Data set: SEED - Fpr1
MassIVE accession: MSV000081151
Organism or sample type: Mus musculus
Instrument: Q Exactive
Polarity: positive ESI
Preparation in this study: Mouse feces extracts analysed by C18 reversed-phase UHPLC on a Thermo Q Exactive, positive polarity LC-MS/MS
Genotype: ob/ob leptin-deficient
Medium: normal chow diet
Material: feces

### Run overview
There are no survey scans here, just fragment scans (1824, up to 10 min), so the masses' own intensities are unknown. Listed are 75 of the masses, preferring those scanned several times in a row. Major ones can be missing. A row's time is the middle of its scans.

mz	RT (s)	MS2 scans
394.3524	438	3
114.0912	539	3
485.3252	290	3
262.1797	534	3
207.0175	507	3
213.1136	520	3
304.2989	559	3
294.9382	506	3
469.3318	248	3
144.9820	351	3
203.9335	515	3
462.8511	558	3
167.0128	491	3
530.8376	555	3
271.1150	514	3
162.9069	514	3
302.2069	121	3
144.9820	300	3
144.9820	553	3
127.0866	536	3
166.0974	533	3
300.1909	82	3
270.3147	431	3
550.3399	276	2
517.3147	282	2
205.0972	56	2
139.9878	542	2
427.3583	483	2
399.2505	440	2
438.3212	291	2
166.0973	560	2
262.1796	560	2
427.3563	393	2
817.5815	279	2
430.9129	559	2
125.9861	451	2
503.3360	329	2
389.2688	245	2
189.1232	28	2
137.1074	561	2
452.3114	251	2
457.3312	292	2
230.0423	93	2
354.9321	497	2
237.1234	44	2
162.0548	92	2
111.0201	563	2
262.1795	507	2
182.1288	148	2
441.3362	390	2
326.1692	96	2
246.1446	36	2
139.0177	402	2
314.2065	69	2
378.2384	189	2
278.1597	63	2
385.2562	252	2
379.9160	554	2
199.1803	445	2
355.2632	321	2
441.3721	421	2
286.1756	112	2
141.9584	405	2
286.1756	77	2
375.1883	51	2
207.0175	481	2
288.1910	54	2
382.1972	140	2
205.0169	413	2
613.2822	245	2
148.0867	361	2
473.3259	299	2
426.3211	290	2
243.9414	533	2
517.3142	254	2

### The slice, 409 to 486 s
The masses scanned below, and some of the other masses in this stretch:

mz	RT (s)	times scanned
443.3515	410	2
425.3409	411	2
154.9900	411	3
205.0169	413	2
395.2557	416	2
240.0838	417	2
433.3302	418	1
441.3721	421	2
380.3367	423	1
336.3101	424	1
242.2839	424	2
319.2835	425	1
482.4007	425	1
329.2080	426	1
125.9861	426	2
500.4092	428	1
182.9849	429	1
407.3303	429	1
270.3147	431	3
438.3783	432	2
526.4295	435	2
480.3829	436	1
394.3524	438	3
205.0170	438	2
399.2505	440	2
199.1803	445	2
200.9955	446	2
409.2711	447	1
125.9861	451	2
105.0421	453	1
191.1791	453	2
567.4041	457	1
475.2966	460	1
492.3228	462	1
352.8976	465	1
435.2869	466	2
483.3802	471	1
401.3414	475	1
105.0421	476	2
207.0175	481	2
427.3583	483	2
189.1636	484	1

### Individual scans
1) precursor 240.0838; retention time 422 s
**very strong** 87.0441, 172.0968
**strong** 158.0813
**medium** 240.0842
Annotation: Tentative composition C9H15NNaO5+. This ion alone may not settle the call. Estimated probability 0.89.

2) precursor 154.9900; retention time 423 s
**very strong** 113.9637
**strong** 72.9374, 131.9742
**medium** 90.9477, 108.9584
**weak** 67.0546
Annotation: Reads as inorganic or metal-containing ion. Estimated probability 0.80.

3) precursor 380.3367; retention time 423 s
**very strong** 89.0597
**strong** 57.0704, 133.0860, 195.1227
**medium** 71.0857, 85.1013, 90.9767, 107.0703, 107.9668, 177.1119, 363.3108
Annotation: Mass differences fit NH3 to 363.3108. Assigned product ions: 195.1227 C8H19O5+, 57.0704 C4H9+. Likely 3,6,9,12-Tetraoxatetracosan-1-ol, CCCCCCCCCCCCOCCOCCOCCOCCO or a close isomer (C20H42O5, [M+NH4]+). Estimated probability 0.80. Class: Organooxygen compounds.

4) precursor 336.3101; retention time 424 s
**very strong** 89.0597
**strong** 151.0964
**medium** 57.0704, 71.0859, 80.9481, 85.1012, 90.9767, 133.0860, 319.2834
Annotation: Mass differences fit NH3 to 319.2834. [M+NH4]+ of C18H38O4; a weak lead is Triethylene Glycol Monododecyl Ether, CCCCCCCCCCCCOCCOCCOCCO or something close to it. Estimated probability 0.70. Class: Organooxygen compounds.

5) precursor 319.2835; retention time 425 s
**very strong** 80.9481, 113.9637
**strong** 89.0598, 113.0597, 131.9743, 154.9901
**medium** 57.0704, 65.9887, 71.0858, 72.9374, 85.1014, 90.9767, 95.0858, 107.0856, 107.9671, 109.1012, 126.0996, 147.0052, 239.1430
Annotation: Elutes with scan 4, and together they fit one molecule, C18H38O4, as [M+NH4]+ there and [M+H]+ here. The ion is then C18H39O4+.

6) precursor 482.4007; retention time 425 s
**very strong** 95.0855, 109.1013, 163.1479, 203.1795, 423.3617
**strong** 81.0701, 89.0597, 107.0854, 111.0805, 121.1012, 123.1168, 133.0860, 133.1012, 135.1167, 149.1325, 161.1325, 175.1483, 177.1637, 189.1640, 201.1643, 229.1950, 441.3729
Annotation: Tentative composition C32H52NO2+. This ion alone may not settle the call. Estimated probability 0.59.

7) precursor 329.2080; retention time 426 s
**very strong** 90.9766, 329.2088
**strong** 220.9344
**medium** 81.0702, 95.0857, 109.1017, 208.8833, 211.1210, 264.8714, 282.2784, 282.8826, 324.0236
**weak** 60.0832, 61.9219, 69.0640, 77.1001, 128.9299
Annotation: Ion formula C19H30NaO3+; adduct and structure open. This ion alone may not settle the call. Much of the strong signal is not assigned to this ion.

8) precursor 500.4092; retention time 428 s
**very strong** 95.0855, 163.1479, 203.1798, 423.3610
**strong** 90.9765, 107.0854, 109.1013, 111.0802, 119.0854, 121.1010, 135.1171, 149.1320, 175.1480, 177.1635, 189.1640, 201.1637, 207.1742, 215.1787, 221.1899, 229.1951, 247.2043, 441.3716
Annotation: Fragment formulas: 441.3716 C30H49O2+, 423.3610 C30H47O+, 203.1798 C15H23+, 163.1479 C12H19+, 135.1171 C10H15+, 95.0855 C7H11+. Tentative composition C32H54NO3+. Estimated probability 0.76.

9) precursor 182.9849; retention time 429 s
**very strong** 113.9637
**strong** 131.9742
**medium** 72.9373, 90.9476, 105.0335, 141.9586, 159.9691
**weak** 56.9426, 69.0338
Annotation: Reads as inorganic or metal-containing ion. Estimated probability 0.80.

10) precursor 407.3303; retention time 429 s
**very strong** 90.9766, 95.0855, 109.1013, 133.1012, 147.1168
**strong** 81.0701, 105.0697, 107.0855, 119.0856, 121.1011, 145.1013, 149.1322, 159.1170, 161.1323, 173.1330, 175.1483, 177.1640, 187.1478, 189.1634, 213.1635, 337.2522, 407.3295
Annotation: Ion formula C29H43O+; adduct and structure open. Estimated probability 0.94. Class: Prenol lipids.

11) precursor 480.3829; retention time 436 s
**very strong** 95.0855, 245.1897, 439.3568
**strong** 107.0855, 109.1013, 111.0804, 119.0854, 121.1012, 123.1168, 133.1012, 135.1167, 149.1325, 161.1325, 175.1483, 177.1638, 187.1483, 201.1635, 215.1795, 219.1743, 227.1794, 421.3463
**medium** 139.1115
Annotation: Tentative composition C32H50NO2+. Estimated probability 0.50.

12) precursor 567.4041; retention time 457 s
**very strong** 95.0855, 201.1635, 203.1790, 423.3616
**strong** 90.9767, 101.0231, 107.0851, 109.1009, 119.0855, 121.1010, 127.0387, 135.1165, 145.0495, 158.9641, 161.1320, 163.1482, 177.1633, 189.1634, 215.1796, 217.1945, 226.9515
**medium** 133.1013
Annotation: Ion formula C36H55O5+; adduct and structure open. Estimated probability 0.97.

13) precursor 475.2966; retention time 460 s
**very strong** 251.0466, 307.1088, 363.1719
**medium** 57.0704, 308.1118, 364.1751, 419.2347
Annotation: Likely formula C28H43O4P ([M+H]+, ion C28H44O4P+). Estimated probability 0.90.

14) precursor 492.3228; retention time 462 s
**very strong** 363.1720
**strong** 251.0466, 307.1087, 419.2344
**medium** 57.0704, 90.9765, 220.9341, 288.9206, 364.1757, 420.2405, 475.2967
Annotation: Elutes with scan 13, and together they fit one molecule, C28H43O4P, as [M+H]+ there and [M+NH4]+ here. Mass differences fit NH3 to 475.2967. [M+NH4]+ of C28H43O4P; best candidate, uncertain: bis(2,4-ditert-butylphenyl) hydrogen phosphate, CC(C)(C)c1ccc(OP(=O)(O)Oc2ccc(C(C)(C)C)cc2C(C)(C)C)c(C(C)(C)C)c1. Estimated probability 0.64.
Possible structures for C28H43O4P [M+NH4]+ (probability): bis(2,4-ditert-butylphenyl) hydrogen phosphate, CC(C)(C)c1ccc(OP(=O)(O)Oc2ccc(C(C)(C)C)cc2C(C)(C)C)c(C(C)(C)C)c1 64% | bis(2,6-ditert-butylphenyl) hydrogen phosphate, CC(C)(C)c1cccc(C(C)(C)C)c1OP(=O)(O)Oc1c(C(C)(C)C)cccc1C(C)(C)C 4% | bis(3,5-ditert-butylphenyl) hydrogen phosphate, CC(C)(C)c1cc(OP(=O)(O)Oc2cc(C(C)(C)C)cc(C(C)(C)C)c2)cc(C(C)(C)C)c1 3% | none of these 29%

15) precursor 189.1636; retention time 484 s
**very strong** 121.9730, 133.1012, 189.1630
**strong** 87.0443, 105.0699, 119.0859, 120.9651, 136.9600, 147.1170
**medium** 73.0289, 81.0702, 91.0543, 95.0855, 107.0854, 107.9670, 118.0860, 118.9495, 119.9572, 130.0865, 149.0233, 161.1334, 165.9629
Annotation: Fragments: 147.1170 C11H15+, 133.1012 C10H13+, 119.0859 C9H11+, 105.0699 C8H9+, 95.0855 C7H11+, 81.0702 C6H9+. Ion formula C14H21+; adduct and structure open. Estimated probability 1.00.

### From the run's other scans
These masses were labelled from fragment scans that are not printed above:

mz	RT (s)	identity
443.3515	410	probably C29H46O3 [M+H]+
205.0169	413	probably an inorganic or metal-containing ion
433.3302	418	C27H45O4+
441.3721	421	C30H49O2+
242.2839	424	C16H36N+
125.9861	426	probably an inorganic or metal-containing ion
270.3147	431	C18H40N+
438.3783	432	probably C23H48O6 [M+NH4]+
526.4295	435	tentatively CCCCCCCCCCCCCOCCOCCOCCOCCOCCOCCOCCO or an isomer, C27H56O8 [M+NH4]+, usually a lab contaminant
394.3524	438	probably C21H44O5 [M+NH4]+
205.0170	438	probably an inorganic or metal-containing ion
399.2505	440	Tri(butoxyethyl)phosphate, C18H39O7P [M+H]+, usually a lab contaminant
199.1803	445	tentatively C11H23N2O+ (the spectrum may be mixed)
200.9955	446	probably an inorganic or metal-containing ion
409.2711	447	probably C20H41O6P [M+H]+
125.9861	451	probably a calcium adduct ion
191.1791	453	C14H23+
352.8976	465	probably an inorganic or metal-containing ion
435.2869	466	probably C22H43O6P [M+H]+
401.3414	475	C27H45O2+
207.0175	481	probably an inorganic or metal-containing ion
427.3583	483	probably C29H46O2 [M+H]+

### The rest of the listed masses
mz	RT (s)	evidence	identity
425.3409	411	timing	probably [M+H-H2O]+ of the molecule that gives 443.3515 (C29H46O3)
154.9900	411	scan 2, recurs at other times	probably an inorganic or metal-containing ion (perhaps background, or a peak's tail)
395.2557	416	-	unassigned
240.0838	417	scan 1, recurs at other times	tentatively C9H15NNaO5+ (perhaps background, or a peak's tail)
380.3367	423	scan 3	likely 3,6,9,12-Tetraoxatetracosan-1-ol or an isomer, C20H42O5 [M+NH4]+, usually a lab contaminant
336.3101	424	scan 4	tentatively Triethylene Glycol Monododecyl Ether or an isomer, C18H38O4 [M+NH4]+, usually a lab contaminant
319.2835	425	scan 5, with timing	probably [M+H]+ of the molecule that gives 336.3101 (tentatively Triethylene Glycol Monododecyl Ether or an isomer), usually a lab contaminant
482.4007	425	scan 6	tentatively C32H52NO2+
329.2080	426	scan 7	probably C19H30NaO3+ (the spectrum may be mixed)
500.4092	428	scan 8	tentatively C32H54NO3+
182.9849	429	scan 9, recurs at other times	probably an inorganic or metal-containing ion (perhaps background, or a peak's tail)
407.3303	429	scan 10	C29H43O+
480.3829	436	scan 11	tentatively C32H50NO2+
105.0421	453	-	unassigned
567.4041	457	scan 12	C36H55O5+
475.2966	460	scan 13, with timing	probably [M+H]+ of the molecule that gives 492.3228 (C28H43O4P), usually a lab contaminant
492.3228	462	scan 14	tentatively bis(2,4-ditert-butylphenyl) hydrogen phosphate, C28H43O4P [M+NH4]+, usually a lab contaminant
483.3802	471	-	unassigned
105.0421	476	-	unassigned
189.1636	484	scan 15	C14H21+

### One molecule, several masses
- At 410 s, 2 masses probably come from one molecule, C29H46O3: 443.3515 [M+H]+ and 425.3409 [M+H-H2O]+.
- At 424 s, 2 masses probably come from one molecule, tentatively Triethylene Glycol Monododecyl Ether or an isomer (C18H38O4), usually a lab contaminant: 336.3101 [M+NH4]+ and 319.2835 [M+H]+.
- At 462 s, 2 masses probably come from one molecule, tentatively bis(2,4-ditert-butylphenyl) hydrogen phosphate (C28H43O4P), usually a lab contaminant: 492.3228 [M+NH4]+ and 475.2966 [M+H]+.